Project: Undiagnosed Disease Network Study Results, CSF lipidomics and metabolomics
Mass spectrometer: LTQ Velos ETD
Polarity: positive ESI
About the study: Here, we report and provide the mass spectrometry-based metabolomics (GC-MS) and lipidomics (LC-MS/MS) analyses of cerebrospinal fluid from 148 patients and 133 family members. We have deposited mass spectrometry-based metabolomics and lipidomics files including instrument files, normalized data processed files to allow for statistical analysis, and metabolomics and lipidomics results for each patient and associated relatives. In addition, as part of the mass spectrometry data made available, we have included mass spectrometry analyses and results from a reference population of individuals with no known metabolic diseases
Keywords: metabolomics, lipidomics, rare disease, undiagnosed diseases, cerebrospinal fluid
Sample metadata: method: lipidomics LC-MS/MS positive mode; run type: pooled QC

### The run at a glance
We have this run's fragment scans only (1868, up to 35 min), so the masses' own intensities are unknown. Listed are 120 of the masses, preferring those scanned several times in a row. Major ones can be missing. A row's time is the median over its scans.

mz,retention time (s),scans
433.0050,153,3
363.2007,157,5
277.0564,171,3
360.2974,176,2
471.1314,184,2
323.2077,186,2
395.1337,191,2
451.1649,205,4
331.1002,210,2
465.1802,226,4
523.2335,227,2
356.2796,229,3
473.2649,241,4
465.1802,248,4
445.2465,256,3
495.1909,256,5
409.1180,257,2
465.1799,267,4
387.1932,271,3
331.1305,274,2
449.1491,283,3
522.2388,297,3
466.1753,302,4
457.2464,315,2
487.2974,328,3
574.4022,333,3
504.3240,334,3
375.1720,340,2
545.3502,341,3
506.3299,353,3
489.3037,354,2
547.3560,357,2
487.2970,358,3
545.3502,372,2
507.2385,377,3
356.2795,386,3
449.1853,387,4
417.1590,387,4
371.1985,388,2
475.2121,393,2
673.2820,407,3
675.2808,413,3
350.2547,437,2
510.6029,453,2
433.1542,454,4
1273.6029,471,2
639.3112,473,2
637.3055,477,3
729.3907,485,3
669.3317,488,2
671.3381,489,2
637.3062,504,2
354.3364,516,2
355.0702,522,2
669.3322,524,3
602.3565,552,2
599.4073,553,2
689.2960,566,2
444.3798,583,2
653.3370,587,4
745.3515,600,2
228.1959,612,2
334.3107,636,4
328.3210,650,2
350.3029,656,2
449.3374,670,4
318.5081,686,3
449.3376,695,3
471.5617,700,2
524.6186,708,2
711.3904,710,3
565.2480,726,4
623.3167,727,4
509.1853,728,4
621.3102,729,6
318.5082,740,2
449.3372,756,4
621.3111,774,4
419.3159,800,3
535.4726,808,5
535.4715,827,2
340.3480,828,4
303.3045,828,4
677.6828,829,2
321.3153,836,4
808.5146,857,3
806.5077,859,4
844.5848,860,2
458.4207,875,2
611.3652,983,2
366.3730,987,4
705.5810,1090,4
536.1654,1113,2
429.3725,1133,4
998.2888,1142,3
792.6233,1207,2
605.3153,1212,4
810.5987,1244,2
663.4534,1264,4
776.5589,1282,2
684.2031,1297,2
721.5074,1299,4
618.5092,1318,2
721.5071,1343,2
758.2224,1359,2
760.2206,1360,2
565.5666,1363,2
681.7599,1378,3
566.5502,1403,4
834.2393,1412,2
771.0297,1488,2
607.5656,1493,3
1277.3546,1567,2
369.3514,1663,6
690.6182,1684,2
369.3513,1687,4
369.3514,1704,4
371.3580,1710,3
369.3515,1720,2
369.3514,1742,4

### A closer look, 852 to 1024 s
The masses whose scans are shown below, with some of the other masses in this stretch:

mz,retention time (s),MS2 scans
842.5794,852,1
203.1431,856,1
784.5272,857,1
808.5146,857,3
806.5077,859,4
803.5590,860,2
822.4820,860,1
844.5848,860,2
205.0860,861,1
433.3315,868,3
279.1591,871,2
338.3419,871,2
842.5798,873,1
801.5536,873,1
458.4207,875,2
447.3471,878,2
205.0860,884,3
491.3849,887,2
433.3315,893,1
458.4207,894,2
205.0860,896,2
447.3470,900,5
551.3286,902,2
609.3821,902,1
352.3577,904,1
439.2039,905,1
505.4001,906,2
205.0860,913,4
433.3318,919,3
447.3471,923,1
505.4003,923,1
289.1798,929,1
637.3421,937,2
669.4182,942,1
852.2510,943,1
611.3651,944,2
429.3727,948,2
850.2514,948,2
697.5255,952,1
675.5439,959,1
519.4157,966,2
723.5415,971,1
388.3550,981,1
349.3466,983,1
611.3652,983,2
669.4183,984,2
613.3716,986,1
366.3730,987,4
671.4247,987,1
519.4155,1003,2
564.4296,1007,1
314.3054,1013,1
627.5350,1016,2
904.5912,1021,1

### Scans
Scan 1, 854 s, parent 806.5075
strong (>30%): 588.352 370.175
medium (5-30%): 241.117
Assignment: Likely formula C48H69N3O6 ([M+Na]+, ion C48H69N3NaO6+). Class: Benzene and substituted derivatives. This scan alone may not settle the call.
Peak assignments:
588.352 C34H49N2NaO5+•

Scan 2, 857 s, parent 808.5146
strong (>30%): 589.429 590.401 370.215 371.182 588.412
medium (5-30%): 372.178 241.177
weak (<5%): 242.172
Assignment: Ion formula probably C48H69N3NaO6+. What was isolated is the M+2 isotope of that ion.

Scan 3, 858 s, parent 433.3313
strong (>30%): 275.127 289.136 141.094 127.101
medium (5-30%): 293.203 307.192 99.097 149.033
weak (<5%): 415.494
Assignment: Ion formula probably C27H45O4+. This scan alone may not settle the call. Some main peaks are unassigned, so the spectrum may be mixed.

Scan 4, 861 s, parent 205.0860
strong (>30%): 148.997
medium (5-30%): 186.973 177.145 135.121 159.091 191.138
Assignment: Ion formula probably C12H13O3+. Some main peaks are unassigned, so the spectrum may be mixed.

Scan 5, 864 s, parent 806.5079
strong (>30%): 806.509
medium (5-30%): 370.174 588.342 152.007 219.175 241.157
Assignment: [M+Na]+ of C48H69N3O6; a weak lead is CC(C)Cc1cc(Cn2c(=O)n(Cc3cc(CC(C)C)c(O)c(C(C)(C)C)c3)c(=O)n(Cc3cc(CC(C)C)c(O)c(C(C)(C)C)c3)c2=O)cc(C(C)(C)C)c1O or something close to it.
Peak assignments:
152.007 C3H3N3NaO3+
219.175 C15H23O+
241.157 C15H22NaO+
370.174 C18H25N3NaO4+
806.509 C48H69N3NaO6+ precursor

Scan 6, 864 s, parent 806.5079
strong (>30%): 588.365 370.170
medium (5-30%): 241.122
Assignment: Likely formula C48H69N3O6 ([M+Na]+, ion C48H69N3NaO6+). Class: Benzene and substituted derivatives. This scan alone may not settle the call.
Peak assignments:
241.122 C16H17O2+
588.365 C35H51NNaO5+

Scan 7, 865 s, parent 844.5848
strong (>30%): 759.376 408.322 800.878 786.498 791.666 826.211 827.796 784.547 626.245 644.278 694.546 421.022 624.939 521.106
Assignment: Ion formula probably C49H83NO8P+.

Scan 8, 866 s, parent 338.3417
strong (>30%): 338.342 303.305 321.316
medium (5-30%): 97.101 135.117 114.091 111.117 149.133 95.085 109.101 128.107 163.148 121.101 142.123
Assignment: Likely formula C22H43NO ([M+H]+, ion C22H44NO+). Class: Fatty Acyls.
Peak assignments:
95.085 C7H11+
97.101 C7H13+
109.101 C8H13+
111.117 C8H15+
114.091 C6H12NO+
121.101 C9H13+
128.107 C7H14NO+
135.117 C10H15+
142.123 C8H16NO+
149.133 C11H17+
163.148 C12H19+
303.305 C22H39+ (loss of H2O + NH3)
321.316 C22H41O+ (loss of NH3)
338.342 C22H44NO+ precursor

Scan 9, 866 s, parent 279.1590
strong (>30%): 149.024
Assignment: Likely formula C16H22O4 ([M+H]+, ion C16H23O4+).
Peak assignments:
149.024 C8H5O3+

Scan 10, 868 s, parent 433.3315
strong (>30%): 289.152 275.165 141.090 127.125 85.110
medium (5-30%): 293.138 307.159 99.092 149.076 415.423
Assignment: Ion formula probably C27H45O4+. This scan alone may not settle the call. Some main peaks are unassigned, so the spectrum may be mixed.

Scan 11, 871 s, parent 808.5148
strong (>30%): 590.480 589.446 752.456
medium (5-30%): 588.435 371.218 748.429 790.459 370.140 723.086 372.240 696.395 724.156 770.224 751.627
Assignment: Ion formula probably C48H69N3NaO6+. What was isolated is the M+2 isotope of that ion.

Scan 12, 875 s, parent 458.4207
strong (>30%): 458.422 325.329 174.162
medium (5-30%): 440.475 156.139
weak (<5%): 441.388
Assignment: Ion formula probably C27H56NO4+. This scan alone may not settle the call.

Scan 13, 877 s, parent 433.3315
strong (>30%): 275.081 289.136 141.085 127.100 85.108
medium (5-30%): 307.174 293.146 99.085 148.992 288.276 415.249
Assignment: Ion formula probably C27H45O4+. This scan alone may not settle the call. Some main peaks are unassigned, so the spectrum may be mixed.

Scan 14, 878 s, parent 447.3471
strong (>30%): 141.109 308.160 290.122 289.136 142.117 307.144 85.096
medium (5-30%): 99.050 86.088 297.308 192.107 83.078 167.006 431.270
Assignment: Ion formula probably C28H47O4+. This scan alone may not settle the call. Some main peaks are unassigned, so the spectrum may be mixed.

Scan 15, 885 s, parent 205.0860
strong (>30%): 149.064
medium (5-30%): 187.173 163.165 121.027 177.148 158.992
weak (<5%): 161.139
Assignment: Ion formula probably C12H13O3+. This scan alone may not settle the call. Some main peaks are unassigned, so the spectrum may be mixed.

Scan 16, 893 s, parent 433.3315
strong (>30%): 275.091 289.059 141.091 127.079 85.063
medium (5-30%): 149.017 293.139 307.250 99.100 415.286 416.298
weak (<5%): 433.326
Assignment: Ion formula probably C27H45O4+. This scan alone may not settle the call. Some main peaks are unassigned, so the spectrum may be mixed.

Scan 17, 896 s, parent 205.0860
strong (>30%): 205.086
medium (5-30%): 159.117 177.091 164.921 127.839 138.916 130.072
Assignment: Ion formula probably C12H13O3+. This scan alone may not settle the call.

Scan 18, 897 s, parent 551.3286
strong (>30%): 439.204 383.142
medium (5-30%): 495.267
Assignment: [M+H]+ of C34H47O4P; best candidate, uncertain: bis(2,4-ditert-butylphenyl) phenyl phosphate, CC(C)(C)c1ccc(OP(=O)(Oc2ccccc2)Oc2ccc(C(C)(C)C)cc2C(C)(C)C)c(C(C)(C)C)c1. Class: Organic phosphoric acids and derivatives.
Peak assignments:
383.142 C22H24O4P+
439.204 C26H32O4P+
495.267 C30H40O4P+ (loss of C4H8)
Candidates for C34H47O4P [M+H]+, with the chance of each:
0.55 bis(2,4-ditert-butylphenyl) phenyl phosphate, CC(C)(C)c1ccc(OP(=O)(Oc2ccccc2)Oc2ccc(C(C)(C)C)cc2C(C)(C)C)c(C(C)(C)C)c1
0.45 none of these

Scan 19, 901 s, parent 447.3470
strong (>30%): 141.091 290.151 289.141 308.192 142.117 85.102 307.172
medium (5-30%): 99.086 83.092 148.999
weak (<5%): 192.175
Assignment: Composition C28H47O4+; not identified further. Some main peaks are unassigned, so the spectrum may be mixed.

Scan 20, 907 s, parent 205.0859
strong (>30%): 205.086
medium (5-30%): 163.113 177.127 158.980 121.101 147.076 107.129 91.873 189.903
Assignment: Ion formula probably C12H13O3+. This scan alone may not settle the call.

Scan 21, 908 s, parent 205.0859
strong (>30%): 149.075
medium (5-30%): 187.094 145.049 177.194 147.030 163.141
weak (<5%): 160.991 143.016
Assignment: Ion formula probably C12H13O3+. This scan alone may not settle the call. Some main peaks are unassigned, so the spectrum may be mixed.

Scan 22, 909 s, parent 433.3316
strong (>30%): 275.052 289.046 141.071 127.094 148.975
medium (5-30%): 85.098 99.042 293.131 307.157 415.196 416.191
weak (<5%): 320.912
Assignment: Ion formula probably C27H45O4+. This scan alone may not settle the call. Some main peaks are unassigned, so the spectrum may be mixed.

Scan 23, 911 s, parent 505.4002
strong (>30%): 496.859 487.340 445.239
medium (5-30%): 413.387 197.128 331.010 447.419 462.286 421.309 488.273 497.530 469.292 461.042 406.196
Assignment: Ion formula probably C30H53N2O4+. This scan alone may not settle the call. Some main peaks are unassigned, so the spectrum may be mixed.

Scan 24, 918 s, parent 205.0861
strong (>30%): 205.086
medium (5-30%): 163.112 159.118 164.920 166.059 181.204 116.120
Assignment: Ion formula probably C12H13O3+. This scan alone may not settle the call.

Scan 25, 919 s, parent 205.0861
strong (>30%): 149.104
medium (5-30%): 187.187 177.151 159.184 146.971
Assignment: Ion formula probably C12H13O3+. This scan alone may not settle the call. Some main peaks are unassigned, so the spectrum may be mixed.

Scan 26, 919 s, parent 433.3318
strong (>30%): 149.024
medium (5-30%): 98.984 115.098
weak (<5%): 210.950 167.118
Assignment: Ion formula probably C27H45O4+.
Peak assignments:
149.024 C8H5O3+
Candidates for C27H44O4 [M+H]+, with the chance of each:
0.16 2-O-decyl 1-O-nonyl benzene-1,2-dicarboxylate, CCCCCCCCCCOC(=O)c1ccccc1C(=O)OCCCCCCCCC
0.84 none of these

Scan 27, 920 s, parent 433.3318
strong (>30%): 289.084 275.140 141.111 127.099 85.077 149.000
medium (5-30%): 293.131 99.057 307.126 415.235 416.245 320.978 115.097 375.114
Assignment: Ion formula probably C27H45O4+. This scan alone may not settle the call. Some main peaks are unassigned, so the spectrum may be mixed.

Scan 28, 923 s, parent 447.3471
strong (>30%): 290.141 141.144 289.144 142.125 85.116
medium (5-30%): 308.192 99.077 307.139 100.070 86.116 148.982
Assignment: Ion formula probably C28H47O4+. This scan alone may not settle the call. Some main peaks are unassigned, so the spectrum may be mixed.

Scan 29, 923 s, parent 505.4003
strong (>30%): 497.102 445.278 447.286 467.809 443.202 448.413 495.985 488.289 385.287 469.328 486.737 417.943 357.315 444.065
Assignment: Ion formula probably C30H53N2O4+. This scan alone may not settle the call. Some main peaks are unassigned, so the spectrum may be mixed.

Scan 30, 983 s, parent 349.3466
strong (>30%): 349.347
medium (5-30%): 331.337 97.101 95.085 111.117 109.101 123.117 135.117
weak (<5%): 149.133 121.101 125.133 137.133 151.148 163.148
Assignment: Composition C24H45O+; not identified further.
Peak assignments:
95.085 C7H11+
97.101 C7H13+
109.101 C8H13+
111.117 C8H15+
121.101 C9H13+
123.117 C9H15+
125.133 C9H17+
135.117 C10H15+
137.133 C10H17+
149.133 C11H17+
151.148 C11H19+
163.148 C12H19+
331.337 C24H43+ (loss of H2O)
349.347 C24H45O+ precursor

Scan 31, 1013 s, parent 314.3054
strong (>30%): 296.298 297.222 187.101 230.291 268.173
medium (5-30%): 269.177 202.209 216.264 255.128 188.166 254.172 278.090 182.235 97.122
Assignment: Ion formula probably C19H40NO2+.

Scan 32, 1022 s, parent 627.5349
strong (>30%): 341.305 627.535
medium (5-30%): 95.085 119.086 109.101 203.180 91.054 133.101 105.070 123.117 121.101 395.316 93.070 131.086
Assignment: Composition C41H71O4+; not identified further.
Peak assignments:
91.054 C7H7+
93.070 C7H9+
95.085 C7H11+
105.070 C8H9+
109.101 C8H13+
119.086 C9H11+
121.101 C9H13+
123.117 C9H15+
131.086 C10H11+
133.101 C10H13+
203.180 C15H23+
341.305 C21H41O3+
395.316 C24H43O4+
627.535 C41H71O4+ precursor

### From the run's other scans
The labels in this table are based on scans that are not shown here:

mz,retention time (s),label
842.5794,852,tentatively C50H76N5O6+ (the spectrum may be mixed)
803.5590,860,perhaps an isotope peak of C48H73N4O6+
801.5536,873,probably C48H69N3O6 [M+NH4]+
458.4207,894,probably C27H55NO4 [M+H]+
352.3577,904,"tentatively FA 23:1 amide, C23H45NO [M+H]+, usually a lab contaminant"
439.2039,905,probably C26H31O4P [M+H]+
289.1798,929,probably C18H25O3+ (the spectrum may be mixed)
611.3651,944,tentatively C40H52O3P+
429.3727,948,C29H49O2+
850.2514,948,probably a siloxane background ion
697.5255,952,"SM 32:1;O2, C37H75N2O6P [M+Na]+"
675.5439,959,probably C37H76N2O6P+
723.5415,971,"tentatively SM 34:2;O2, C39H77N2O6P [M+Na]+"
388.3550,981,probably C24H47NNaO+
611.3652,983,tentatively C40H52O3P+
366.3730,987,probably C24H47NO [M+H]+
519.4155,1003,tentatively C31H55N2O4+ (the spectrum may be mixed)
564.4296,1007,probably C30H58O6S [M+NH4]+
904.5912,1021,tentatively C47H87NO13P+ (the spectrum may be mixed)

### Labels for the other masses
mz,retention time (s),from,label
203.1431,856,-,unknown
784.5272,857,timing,"probably [M+H]+ of the molecule that gives 806.5077 (C48H69N3O6), usually a lab contaminant"
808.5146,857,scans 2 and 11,perhaps an isotope peak of C48H69N3NaO6+
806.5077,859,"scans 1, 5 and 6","tentatively CC(C)Cc1cc(Cn2c(=O)n(Cc3cc(CC(C)C)c(O)c(C(C)(C)C)c3)c(=O)n(Cc3cc(CC(C)C)c(O)c(C(C)(C)C)c3)c2=O)cc(C(C)(C)C)c1O or an isomer, C48H69N3O6 [M+Na]+, usually a lab contaminant"
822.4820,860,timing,"probably [M+K]+ of the molecule that gives 806.5077 (C48H69N3O6), usually a lab contaminant"
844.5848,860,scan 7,tentatively C49H83NO8P+
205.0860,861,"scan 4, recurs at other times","tentatively C12H13O3+ (the spectrum may be mixed) (perhaps background, or a peak's tail)"
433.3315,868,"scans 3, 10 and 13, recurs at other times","tentatively C27H45O4+ (the spectrum may be mixed) (perhaps background, or a peak's tail)"
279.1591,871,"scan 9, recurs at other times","probably C16H22O4 [M+H]+ (perhaps background, or a peak's tail)"
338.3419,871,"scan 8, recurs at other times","probably C22H43NO [M+H]+ (perhaps background, or a peak's tail)"
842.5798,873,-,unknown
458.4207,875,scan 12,tentatively C27H56NO4+
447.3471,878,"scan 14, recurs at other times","tentatively C28H47O4+ (the spectrum may be mixed) (perhaps background, or a peak's tail)"
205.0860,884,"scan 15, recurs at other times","tentatively C12H13O3+ (the spectrum may be mixed) (perhaps background, or a peak's tail)"
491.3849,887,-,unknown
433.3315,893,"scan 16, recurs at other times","tentatively C27H45O4+ (the spectrum may be mixed) (perhaps background, or a peak's tail)"
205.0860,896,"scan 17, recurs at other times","tentatively C12H13O3+ (perhaps background, or a peak's tail)"
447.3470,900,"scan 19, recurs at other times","probably C28H47O4+ (the spectrum may be mixed) (perhaps background, or a peak's tail)"
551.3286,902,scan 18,"tentatively bis(2,4-ditert-butylphenyl) phenyl phosphate, C34H47O4P [M+H]+, usually a lab contaminant"
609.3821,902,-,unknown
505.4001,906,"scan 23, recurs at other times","tentatively C30H53N2O4+ (the spectrum may be mixed) (perhaps background, or a peak's tail)"
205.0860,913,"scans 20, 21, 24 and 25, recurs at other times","tentatively C12H13O3+ (perhaps background, or a peak's tail)"
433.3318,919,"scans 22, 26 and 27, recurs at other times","tentatively C27H45O4+ (the spectrum may be mixed) (perhaps background, or a peak's tail)"
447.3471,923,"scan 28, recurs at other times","tentatively C28H47O4+ (the spectrum may be mixed) (perhaps background, or a peak's tail)"
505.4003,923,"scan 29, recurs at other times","tentatively C30H53N2O4+ (the spectrum may be mixed) (perhaps background, or a peak's tail)"
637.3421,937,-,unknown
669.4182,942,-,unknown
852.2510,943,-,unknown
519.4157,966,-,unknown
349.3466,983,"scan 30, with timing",probably [M+H-NH3]+ of the molecule that gives 366.3730 (C24H47NO)
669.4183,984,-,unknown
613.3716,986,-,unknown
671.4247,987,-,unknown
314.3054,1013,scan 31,tentatively C19H40NO2+
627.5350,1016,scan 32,C41H71O4+

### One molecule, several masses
- At 859 s, 3 masses probably come from one molecule, tentatively CC(C)Cc1cc(Cn2c(=O)n(Cc3cc(CC(C)C)c(O)c(C(C)(C)C)c3)c(=O)n(Cc3cc(CC(C)C)c(O)c(C(C)(C)C)c3)c2=O)cc(C(C)(C)C)c1O or an isomer (C48H69N3O6), usually a lab contaminant: 806.5077 [M+Na]+, 784.5272 [M+H]+ and 822.4820 [M+K]+.
- At 987 s, 2 masses probably come from one molecule, C24H47NO: 366.3730 [M+H]+ and 349.3466 [M+H-NH3]+.